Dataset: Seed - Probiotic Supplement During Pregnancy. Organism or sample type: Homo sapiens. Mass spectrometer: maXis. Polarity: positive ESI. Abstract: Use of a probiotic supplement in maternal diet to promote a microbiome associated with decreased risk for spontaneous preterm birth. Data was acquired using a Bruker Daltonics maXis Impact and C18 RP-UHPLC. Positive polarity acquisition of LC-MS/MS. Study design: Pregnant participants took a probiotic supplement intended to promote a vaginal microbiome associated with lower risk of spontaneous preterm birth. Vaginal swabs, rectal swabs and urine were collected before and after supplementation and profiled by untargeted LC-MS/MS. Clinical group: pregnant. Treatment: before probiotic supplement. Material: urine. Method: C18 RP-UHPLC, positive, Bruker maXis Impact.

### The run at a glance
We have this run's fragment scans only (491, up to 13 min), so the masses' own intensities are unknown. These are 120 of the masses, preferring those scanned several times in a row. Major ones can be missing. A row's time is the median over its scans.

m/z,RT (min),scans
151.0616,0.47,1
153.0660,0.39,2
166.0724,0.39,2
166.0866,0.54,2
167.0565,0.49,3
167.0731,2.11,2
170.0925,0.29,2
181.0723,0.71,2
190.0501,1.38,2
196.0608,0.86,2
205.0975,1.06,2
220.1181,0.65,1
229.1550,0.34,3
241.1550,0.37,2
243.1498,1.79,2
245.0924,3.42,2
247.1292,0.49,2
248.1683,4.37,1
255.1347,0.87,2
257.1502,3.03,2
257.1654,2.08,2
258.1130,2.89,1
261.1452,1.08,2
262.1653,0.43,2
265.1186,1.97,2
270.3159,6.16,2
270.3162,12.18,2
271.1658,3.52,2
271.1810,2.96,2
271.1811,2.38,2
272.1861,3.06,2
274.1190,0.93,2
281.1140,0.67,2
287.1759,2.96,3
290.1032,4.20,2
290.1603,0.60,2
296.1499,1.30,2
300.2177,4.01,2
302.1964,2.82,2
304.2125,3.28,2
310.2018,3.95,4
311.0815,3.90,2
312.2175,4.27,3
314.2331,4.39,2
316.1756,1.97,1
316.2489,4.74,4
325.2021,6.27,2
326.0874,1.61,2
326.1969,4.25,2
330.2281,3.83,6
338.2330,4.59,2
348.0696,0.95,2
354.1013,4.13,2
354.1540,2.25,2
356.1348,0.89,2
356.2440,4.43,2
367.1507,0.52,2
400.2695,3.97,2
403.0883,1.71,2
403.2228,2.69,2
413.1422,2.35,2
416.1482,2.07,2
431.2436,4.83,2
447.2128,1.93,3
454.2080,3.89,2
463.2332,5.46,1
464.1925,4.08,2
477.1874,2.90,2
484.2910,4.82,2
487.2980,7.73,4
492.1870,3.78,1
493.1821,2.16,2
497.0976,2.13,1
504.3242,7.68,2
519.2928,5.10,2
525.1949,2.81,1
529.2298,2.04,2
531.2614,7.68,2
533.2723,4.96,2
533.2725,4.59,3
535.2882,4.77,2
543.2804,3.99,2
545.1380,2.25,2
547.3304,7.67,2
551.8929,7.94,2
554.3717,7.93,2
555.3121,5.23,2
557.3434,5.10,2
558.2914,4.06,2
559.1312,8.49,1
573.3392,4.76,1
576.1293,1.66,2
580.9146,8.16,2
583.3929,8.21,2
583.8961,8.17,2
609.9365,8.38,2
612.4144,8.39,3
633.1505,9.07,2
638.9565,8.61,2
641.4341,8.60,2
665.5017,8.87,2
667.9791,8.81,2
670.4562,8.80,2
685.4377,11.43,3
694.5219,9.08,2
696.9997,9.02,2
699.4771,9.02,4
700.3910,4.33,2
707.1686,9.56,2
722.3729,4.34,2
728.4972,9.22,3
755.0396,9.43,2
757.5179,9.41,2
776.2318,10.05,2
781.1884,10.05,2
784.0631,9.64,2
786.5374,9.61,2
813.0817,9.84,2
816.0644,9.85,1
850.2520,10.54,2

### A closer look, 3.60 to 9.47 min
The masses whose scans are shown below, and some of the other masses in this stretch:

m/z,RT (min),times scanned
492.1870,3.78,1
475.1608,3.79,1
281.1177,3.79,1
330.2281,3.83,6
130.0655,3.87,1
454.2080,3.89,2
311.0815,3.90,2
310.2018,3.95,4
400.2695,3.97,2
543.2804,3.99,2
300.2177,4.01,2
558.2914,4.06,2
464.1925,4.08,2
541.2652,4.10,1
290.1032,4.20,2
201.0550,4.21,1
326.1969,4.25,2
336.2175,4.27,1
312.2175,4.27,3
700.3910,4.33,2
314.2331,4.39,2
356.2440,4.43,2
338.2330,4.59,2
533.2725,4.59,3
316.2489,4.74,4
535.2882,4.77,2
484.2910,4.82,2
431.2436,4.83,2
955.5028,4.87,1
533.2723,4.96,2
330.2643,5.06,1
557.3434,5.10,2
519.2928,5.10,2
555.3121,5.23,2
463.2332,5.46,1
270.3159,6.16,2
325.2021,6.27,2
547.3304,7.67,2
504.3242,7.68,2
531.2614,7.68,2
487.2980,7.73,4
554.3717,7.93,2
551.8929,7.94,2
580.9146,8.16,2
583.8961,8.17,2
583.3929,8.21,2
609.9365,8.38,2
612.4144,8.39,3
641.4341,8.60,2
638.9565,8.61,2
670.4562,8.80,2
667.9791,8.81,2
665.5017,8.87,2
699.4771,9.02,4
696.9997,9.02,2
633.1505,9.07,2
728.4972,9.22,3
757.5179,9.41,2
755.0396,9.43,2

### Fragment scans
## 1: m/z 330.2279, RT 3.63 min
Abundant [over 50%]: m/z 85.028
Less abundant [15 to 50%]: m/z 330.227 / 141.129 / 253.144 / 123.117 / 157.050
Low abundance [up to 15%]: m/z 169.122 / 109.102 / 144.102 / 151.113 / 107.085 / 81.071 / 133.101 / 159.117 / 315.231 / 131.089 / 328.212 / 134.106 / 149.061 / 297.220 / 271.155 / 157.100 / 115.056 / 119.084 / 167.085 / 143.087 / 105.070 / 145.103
Level 3: CAR 10:1;O | C17H31NO5 | [M+H]+. The places of the oxygens and of any double bond are not determined.
Peaks: 81.071 C6H9+; 85.028 C4H5O2+; 107.085 C8H11+; 123.117 C9H15+; 133.101 C10H13+; 141.129 C9H17O+; 144.102 C7H14NO2+; 157.050 C7H9O4+; 159.117 C12H15+; 169.122 C10H17O2+; 253.144 C14H21O4+; 330.227 precursor

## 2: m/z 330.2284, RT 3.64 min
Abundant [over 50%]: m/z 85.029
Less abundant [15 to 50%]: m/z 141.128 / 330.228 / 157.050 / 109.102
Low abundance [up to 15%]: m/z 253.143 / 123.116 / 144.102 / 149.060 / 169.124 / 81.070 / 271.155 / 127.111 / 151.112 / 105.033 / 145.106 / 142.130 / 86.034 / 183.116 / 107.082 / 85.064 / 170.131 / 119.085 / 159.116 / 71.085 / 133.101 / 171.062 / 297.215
CAR 10:1;O, C17H31NO5, [M+H]+; acylcarnitine by its class-specific fragments. The places of the oxygens and of any double bond are not determined.
Peaks: 81.070 C6H9+; 85.029 C4H5O2+; 105.033 C7H5O+; 109.102 C8H13+; 123.116 C9H15+; 127.111 C8H15O+; 141.128 C9H17O+; 144.102 C7H14NO2+; 149.060 C9H9O2+; 151.112 C10H15O+; 157.050 C7H9O4+; 253.143 C14H21O4+; 271.155 C14H23O5+ loss of C3H9N; 330.228 precursor

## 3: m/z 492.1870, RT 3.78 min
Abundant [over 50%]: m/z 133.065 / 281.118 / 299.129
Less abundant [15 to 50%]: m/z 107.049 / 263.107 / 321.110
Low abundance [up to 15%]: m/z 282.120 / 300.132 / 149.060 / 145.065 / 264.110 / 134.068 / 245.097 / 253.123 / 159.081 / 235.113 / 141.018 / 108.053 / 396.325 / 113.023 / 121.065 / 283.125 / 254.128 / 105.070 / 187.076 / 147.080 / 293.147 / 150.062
[M+NH4]+ of C24H26O10; a weak lead is Enterolactone 3''-glucuronide, O=C1OCC(Cc2cccc(OC3OC(C(=O)O)C(O)C(O)C3O)c2)C1Cc1cccc(O)c1 or something close to it. Class: Lignan glycosides.
Peaks: 107.049 C7H7O+; 133.065 C9H9O+; 141.018 C6H5O4+; 145.065 C10H9O+; 149.060 C9H9O2+; 159.081 C11H11O+; 235.113 C17H15O+; 245.097 C18H13O+; 253.123 C17H17O2+; 263.107 C18H15O2+; 281.118 C18H17O3+; 299.129 C18H19O4+
Candidates for C24H26O10 [M+NH4]+, with the chance of each: Enterolactone 3''-glucuronide, O=C1OCC(Cc2cccc(OC3OC(C(=O)O)C(O)C(O)C3O)c2)C1Cc1cccc(O)c1, p=0.26; Enterolactone 3'-glucuronide, O=C1OCC(Cc2cccc(O)c2)C1Cc1cccc(OC2OC(C(=O)O)C(O)C(O)C2O)c1, p=0.24; none of these, p=0.50

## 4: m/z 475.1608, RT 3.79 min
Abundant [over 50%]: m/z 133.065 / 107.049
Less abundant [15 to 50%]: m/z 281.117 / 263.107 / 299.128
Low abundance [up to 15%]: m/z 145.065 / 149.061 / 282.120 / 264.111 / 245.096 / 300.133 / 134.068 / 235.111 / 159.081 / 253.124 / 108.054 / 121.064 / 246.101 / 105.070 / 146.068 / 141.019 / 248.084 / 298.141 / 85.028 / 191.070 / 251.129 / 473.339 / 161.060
Elutes with scan 3, and together they fit one molecule, C24H26O10, as [M+NH4]+ there and [M+H]+ here. So this ion is probably C24H27O10+.
Peaks: 107.049 C7H7O+; 133.065 C9H9O+; 145.065 C10H9O+; 149.061 C9H9O2+; 159.081 C11H11O+; 235.111 C17H15O+; 245.096 C18H13O+; 263.107 C18H15O2+; 281.117 C18H17O3+; 299.128 C18H19O4+
Candidates for C24H26O10 [M+H]+, with the chance of each: Enterolactone 3''-glucuronide, O=C1OCC(Cc2cccc(OC3OC(C(=O)O)C(O)C(O)C3O)c2)C1Cc1cccc(O)c1, p=0.36; Enterolactone 3'-glucuronide, O=C1OCC(Cc2cccc(O)c2)C1Cc1cccc(OC2OC(C(=O)O)C(O)C(O)C2O)c1, p=0.32; none of these, p=0.32

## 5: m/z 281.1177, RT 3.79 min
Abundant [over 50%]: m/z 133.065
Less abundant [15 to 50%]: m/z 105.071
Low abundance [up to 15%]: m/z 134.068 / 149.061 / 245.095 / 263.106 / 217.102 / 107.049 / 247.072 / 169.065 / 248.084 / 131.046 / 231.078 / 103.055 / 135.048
The ion is C18H17O3+. A better scan would help confirm this.
Peaks: 105.071 C8H9+; 107.049 C7H7O+; 133.065 C9H9O+; 169.065 C12H9O+; 217.102 C17H13+ loss of CH2O2 + H2O

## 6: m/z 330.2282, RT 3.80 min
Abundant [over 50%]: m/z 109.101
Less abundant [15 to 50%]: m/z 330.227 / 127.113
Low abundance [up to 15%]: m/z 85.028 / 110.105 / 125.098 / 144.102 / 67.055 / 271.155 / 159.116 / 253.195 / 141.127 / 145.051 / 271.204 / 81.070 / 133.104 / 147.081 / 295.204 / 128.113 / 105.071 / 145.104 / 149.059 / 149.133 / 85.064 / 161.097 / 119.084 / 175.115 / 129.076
The ion is C17H32NO5+.
Peaks: 67.055 C5H7+; 85.028 C4H5O2+; 109.101 C8H13+; 127.113 C8H15O+; 144.102 C7H14NO2+; 271.155 C14H23O5+ loss of C3H9N; 330.227 precursor

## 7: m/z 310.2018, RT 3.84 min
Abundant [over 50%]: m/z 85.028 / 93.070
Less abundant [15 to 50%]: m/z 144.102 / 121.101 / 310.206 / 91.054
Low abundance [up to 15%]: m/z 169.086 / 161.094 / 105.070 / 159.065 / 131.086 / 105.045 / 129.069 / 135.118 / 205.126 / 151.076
The ion is C17H28NO4+. Class: Fatty Acyls.
Peaks: 85.028 C4H5O2+; 91.054 C7H7+; 93.070 C7H9+; 105.070 C8H9+; 121.101 C9H13+; 129.069 C10H9+; 131.086 C10H11+; 144.102 C7H14NO2+; 151.076 C9H11O2+; 159.065 C7H11O4+; 169.086 C9H13O3+

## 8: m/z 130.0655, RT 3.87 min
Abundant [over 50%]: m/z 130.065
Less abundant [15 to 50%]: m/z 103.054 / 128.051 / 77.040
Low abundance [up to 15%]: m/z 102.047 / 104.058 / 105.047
Best ion formula, uncertain: C9H8N+. A better scan would help confirm this.
Peaks: 77.040 C6H5+ loss of C3H3N; 102.047 C8H6+•; 103.054 C8H7+ loss of HCN; 130.065 precursor

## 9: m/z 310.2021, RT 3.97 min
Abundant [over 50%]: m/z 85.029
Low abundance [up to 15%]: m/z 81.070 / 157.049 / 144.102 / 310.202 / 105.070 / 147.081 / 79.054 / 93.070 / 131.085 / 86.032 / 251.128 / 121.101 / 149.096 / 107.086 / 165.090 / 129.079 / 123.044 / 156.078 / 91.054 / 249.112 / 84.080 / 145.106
Fragments are those of a acylcarnitine. Mass fits CAR 10:3, C17H27NO4, as [M+H]+. Double-bond position and branching are not determined.
Peaks: 79.054 C6H7+; 81.070 C6H9+; 85.029 C4H5O2+; 93.070 C7H9+; 105.070 C8H9+; 121.101 C9H13+; 131.085 C10H11+; 144.102 C7H14NO2+; 147.081 C10H11O+; 157.049 C7H9O4+; 251.128 C14H19O4+ loss of C3H9N; 310.202 precursor

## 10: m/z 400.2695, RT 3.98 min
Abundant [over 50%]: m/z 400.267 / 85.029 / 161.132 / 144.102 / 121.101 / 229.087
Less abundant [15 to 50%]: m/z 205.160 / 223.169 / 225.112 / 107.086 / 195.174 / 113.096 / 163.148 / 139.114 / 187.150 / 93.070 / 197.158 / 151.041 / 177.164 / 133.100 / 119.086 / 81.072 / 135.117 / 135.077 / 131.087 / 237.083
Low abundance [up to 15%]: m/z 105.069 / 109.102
Lipid: CAR 14:2;O2 (C21H37NO6, [M+H]+).
Peaks: 85.029 C4H5O2+; 93.070 C7H9+; 105.069 C8H9+; 107.086 C8H11+; 113.096 C7H13O+; 119.086 C9H11+; 121.101 C9H13+; 135.117 C10H15+; 144.102 C7H14NO2+; 161.132 C12H17+; 163.148 C12H19+; 177.164 C13H21+; 195.174 C13H23O+; 205.160 C14H21O+; 223.169 C14H23O2+; 225.112 C12H17O4+; 400.267 precursor

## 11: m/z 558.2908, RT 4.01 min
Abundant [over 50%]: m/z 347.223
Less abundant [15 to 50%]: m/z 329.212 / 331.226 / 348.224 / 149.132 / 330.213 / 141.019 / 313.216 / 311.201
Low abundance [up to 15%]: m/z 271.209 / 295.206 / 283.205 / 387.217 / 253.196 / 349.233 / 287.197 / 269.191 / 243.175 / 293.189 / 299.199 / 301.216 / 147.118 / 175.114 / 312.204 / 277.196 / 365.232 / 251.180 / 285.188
C27H44NO11+; most likely C27H40O11 as [M+NH4]+. No structure assigned. Class: Steroids and steroid derivatives.
Peaks: 141.019 C6H5O4+; 147.118 C11H15+; 243.175 C17H23O+; 251.180 C19H23+; 253.196 C19H25+; 269.191 C19H25O+; 277.196 C21H25+; 293.189 C21H25O+; 295.206 C21H27O+; 301.216 C20H29O2+; 313.216 C21H29O2+; 329.212 C21H29O3+; 331.226 C21H31O3+; 347.223 C21H31O4+; 365.232 C21H33O5+
Candidates for C27H40O11 [M+NH4]+, with the chance of each: CC12CCC(OC3OC(C(=O)O)C(O)C(O)C3O)CC1CCC1C2C(=O)CC2(C)C1CCC2(O)C(=O)CO, p=0.19; CC12CCC(O)CC1CCC1C2C(=O)CC2(C)C1CCC2(O)C(=O)COC1OC(C(=O)O)C(O)C(O)C1O, p=0.19; Tetrahydroaldosterone-3-glucuronide, CC12CCC(OC3OC(C(=O)O)C(O)C(O)C3O)CC1CCC1C2C2CC3(C(O)O2)C(C(=O)CO)CCC13, p=0.03; none of these, p=0.59

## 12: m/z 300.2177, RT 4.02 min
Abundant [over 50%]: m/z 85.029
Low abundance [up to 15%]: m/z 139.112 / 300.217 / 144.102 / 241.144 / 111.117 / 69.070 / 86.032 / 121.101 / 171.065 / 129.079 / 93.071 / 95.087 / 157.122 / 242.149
Fragments are those of a acylcarnitine. Mass fits CAR 9:1, C16H29NO4, as [M+H]+. Double-bond position and branching are not determined.
Peaks: 69.070 C5H9+; 85.029 C4H5O2+; 111.117 C8H15+; 139.112 C9H15O+; 144.102 C7H14NO2+; 241.144 C13H21O4+ loss of C3H9N; 300.217 precursor

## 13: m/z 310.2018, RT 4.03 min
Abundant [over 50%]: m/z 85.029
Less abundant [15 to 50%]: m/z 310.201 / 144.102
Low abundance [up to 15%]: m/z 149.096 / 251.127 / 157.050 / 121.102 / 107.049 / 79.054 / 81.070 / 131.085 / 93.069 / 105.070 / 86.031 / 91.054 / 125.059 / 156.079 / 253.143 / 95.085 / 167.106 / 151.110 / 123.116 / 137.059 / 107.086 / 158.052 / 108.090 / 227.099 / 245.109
Fragments are those of a acylcarnitine. Mass fits CAR 10:3, C17H27NO4, as [M+H]+. The chain is known only by its carbons and double bonds.
Peaks: 79.054 C6H7+; 81.070 C6H9+; 85.029 C4H5O2+; 93.069 C7H9+; 105.070 C8H9+; 107.049 C7H7O+; 121.102 C9H13+; 131.085 C10H11+; 144.102 C7H14NO2+; 149.096 C10H13O+; 157.050 C7H9O4+; 251.127 C14H19O4+ loss of C3H9N; 310.201 precursor

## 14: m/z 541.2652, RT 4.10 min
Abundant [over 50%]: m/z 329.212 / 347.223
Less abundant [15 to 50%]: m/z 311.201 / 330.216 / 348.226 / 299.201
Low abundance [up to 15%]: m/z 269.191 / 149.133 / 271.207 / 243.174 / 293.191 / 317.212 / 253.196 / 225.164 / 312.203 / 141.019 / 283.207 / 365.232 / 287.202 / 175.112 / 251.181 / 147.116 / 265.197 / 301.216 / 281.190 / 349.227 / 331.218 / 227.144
Comes out with scan 11, and the two masses fit one molecule, C27H40O11, as [M+NH4]+ there and [M+H]+ here. [M+H]+ of C27H40O11; a weak lead is CC12CCC(OC3OC(C(=O)O)C(O)C(O)C3O)CC1CCC1C2C(=O)CC2(C)C1CCC2(O)C(=O)CO or something close to it.
Peaks: 141.019 C6H5O4+; 147.116 C11H15+; 149.133 C11H17+; 175.112 C12H15O+; 225.164 C17H21+; 243.174 C17H23O+; 253.196 C19H25+; 269.191 C19H25O+; 271.207 C19H27O+; 281.190 C20H25O+; 283.207 C20H27O+; 287.202 C19H27O2+; 293.191 C21H25O+; 299.201 C20H27O2+; 301.216 C20H29O2+; 311.201 C21H27O2+; 317.212 C20H29O3+; 329.212 C21H29O3+; 347.223 C21H31O4+; 365.232 C21H33O5+
Candidates for C27H40O11 [M+H]+, with the chance of each: CC12CCC(OC3OC(C(=O)O)C(O)C(O)C3O)CC1CCC1C2C(=O)CC2(C)C1CCC2(O)C(=O)CO, p=0.33; CC12CCC(O)CC1CCC1C2C(=O)CC2(C)C1CCC2(O)C(=O)COC1OC(C(=O)O)C(O)C(O)C1O, p=0.23; none of these, p=0.44

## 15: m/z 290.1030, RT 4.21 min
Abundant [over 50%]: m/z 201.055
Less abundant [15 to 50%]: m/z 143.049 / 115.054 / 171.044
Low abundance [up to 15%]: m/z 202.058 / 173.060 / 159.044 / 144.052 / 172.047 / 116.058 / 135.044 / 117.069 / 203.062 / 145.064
The ion is C15H16NO5+.
Peaks: 115.054 C9H7+; 143.049 C10H7O+; 159.044 C10H7O2+; 171.044 C11H7O2+; 173.060 C11H9O2+; 201.055 C12H9O3+ loss of C3H7NO2

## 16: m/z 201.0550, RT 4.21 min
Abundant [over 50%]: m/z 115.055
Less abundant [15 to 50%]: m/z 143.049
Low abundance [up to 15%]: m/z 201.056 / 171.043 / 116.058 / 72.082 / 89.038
The ion is C12H9O3+. Class: Benzodioxoles.
Peaks: 115.055 C9H7+ loss of C3H2O3; 143.049 C10H7O+ loss of C2H2O2; 201.056 precursor

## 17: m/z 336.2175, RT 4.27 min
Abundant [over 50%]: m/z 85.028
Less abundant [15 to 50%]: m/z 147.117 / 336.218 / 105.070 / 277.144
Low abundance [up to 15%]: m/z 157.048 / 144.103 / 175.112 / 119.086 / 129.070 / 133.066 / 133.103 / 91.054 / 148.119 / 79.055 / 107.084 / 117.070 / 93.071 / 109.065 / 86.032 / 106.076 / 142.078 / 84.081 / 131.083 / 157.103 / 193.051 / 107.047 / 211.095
The ion is C19H30NO4+.
Peaks: 79.055 C6H7+; 85.028 C4H5O2+; 91.054 C7H7+; 105.070 C8H9+; 117.070 C9H9+; 119.086 C9H11+; 129.070 C10H9+; 133.066 C9H9O+; 147.117 C11H15+; 175.112 C12H15O+; 277.144 C16H21O4+ loss of C3H9N; 336.218 precursor

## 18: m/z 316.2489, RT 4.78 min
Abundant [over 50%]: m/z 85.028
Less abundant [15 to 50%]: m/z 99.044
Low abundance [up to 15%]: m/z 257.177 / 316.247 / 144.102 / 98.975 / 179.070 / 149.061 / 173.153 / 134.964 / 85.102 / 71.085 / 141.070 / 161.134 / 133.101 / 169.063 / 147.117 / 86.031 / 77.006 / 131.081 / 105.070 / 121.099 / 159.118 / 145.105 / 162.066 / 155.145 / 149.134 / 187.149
The ion is C17H34NO4+. Class: Fatty Acyls.
Peaks: 85.028 C4H5O2+; 99.044 C5H7O2+; 144.102 C7H14NO2+; 316.247 precursor

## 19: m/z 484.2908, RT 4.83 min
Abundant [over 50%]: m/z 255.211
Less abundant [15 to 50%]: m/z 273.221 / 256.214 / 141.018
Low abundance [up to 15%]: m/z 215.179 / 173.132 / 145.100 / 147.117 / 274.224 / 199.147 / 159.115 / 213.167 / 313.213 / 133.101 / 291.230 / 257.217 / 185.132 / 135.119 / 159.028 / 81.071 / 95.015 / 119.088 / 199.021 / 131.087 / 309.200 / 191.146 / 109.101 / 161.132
[M+NH4]+ of C25H38O8; probably Androsterone glucuronide, CC12CCC3C(CCC4CC(OC5OC(C(=O)O)C(O)C(O)C5O)CCC43C)C1CCC2=O or a near isomer. Class: Steroids and steroid derivatives. This ion alone may not settle the call.
Peaks: 133.101 C10H13+; 141.018 C6H5O4+; 147.117 C11H15+; 173.132 C13H17+; 255.211 C19H27+; 273.221 C19H29O+

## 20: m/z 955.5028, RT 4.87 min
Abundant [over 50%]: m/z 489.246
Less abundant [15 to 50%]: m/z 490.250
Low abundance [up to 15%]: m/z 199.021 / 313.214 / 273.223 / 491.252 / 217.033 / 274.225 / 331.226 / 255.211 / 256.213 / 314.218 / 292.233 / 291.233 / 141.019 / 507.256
Comes out with scan 19, and together they fit one molecule, C25H38O8, as [M+NH4]+ there and [2M+Na]+ here. That would make the ion C50H76NaO16+.
Peaks: 199.021 C6H8NaO6+; 217.033 C6H10NaO7+; 313.214 C19H30NaO2+; 489.246 C25H38NaO8+

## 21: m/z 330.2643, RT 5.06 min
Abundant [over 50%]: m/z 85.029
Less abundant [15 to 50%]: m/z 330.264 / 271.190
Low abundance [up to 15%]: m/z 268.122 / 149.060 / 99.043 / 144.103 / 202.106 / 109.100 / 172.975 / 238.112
Fragments are those of a acylcarnitine. Mass fits CAR 11:0, C18H35NO4, as [M+H]+. Branching and the place of the chain on the backbone are not determined.
Peaks: 85.029 C4H5O2+; 99.043 C5H7O2+; 144.103 C7H14NO2+; 149.060 C9H9O2+; 271.190 C15H27O4+ loss of C3H9N; 330.264 precursor

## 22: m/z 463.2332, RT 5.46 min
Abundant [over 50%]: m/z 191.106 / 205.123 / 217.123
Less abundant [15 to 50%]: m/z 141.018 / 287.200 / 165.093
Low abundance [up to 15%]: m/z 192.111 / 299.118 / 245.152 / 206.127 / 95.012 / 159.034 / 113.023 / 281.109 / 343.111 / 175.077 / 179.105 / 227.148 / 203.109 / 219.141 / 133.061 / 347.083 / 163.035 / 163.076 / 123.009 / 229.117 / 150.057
Losses from the precursor: C6H8O6 to 287.200. By mass alone: 141.018 C6H5O4+, 95.012 C5H3O2+.

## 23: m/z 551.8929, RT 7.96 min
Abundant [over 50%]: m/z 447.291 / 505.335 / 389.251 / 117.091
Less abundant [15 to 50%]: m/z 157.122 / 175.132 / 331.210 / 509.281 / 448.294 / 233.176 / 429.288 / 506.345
By mass alone: 157.122 C9H17O2+, 117.091 C6H13O2+.

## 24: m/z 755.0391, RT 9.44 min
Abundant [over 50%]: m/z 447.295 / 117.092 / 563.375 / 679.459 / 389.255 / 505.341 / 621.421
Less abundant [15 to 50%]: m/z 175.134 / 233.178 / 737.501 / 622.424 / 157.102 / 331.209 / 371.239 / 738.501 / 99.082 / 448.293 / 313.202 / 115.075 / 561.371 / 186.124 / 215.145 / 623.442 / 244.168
By mass alone: 117.092 C6H13O2+, 115.075 C6H11O2+.

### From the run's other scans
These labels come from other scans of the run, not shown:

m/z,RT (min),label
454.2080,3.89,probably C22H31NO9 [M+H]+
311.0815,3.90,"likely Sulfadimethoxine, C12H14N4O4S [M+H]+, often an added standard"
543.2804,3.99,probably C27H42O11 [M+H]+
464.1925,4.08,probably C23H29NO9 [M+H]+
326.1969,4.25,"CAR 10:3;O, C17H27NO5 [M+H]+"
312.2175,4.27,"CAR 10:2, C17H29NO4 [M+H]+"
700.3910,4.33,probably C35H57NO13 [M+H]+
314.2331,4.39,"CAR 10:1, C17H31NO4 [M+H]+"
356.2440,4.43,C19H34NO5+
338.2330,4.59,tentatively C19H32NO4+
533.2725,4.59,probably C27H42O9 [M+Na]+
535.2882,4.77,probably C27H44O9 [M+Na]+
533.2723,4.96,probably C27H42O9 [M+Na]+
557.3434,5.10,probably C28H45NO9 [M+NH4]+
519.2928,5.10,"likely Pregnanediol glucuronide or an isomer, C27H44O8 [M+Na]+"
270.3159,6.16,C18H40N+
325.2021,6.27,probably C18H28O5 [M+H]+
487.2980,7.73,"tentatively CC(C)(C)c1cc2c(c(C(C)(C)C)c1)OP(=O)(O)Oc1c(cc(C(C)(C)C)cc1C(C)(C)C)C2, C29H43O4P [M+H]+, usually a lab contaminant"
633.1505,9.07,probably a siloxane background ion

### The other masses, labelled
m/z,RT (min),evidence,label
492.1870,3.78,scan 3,"tentatively Enterolactone 3''-glucuronide or an isomer, C24H26O10 [M+NH4]+"
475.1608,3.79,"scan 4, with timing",probably [M+H]+ of the molecule that gives 492.1870 (tentatively Enterolactone 3''-glucuronide or an isomer)
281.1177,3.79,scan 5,probably C18H17O3+
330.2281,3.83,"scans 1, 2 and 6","CAR 10:1;O, C17H31NO5 [M+H]+"
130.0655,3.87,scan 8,tentatively C9H8N+
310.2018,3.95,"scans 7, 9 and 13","CAR 10:3, C17H27NO4 [M+H]+"
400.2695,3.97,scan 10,"CAR 14:2;O2, C21H37NO6 [M+H]+"
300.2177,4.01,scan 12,"CAR 9:1, C16H29NO4 [M+H]+"
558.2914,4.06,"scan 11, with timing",probably [M+NH4]+ of the molecule that gives 541.2652 (C27H40O11)
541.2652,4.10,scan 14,"tentatively CC12CCC(OC3OC(C(=O)O)C(O)C(O)C3O)CC1CCC1C2C(=O)CC2(C)C1CCC2(O)C(=O)CO or an isomer, C27H40O11 [M+H]+"
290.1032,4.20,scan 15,C15H16NO5+
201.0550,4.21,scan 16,C12H9O3+
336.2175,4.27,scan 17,C19H30NO4+
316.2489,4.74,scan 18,C17H34NO4+
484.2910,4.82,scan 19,"likely Androsterone glucuronide or an isomer, C25H38O8 [M+NH4]+"
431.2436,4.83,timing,probably [M+H-2H2O]+ of the molecule that gives 484.2910 (likely Androsterone glucuronide or an isomer)
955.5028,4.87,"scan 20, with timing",probably [2M+Na]+ of the molecule that gives 484.2910 (likely Androsterone glucuronide or an isomer)
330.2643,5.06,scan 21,"CAR 11:0, C18H35NO4 [M+H]+"
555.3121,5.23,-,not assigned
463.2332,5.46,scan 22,not assigned
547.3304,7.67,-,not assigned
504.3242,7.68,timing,"probably [M+NH4]+ of the molecule that gives 487.2980 (C29H43O4P), usually a lab contaminant"
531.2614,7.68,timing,"probably [M+2Na-H]+ of the molecule that gives 487.2980 (C29H43O4P), usually a lab contaminant"
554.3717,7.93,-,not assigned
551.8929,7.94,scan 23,not assigned
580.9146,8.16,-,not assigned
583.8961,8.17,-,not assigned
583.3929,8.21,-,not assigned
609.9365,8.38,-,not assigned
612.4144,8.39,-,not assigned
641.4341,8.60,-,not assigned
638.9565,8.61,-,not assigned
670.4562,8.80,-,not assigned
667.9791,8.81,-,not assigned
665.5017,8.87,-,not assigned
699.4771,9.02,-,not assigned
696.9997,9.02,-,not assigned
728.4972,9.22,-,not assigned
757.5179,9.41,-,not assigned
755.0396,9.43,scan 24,not assigned

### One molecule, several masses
- At 3.78 min, 2 masses probably come from one molecule, tentatively Enterolactone 3''-glucuronide or an isomer (C24H26O10): 492.1870 [M+NH4]+ and 475.1608 [M+H]+.
- At 4.10 min, 2 masses probably come from one molecule, tentatively CC12CCC(OC3OC(C(=O)O)C(O)C(O)C3O)CC1CCC1C2C(=O)CC2(C)C1CCC2(O)C(=O)CO or an isomer (C27H40O11): 541.2652 [M+H]+ and 558.2914 [M+NH4]+.
- At 4.82 min, 3 masses probably come from one molecule, likely Androsterone glucuronide or an isomer (C25H38O8): 484.2910 [M+NH4]+, 431.2436 [M+H-2H2O]+ and 955.5028 [2M+Na]+.
- At 7.73 min, 3 masses probably come from one molecule, tentatively CC(C)(C)c1cc2c(c(C(C)(C)C)c1)OP(=O)(O)Oc1c(cc(C(C)(C)C)cc1C(C)(C)C)C2 (C29H43O4P), usually a lab contaminant: 487.2980 [M+H]+, 504.3242 [M+NH4]+ and 531.2614 [M+2Na-H]+.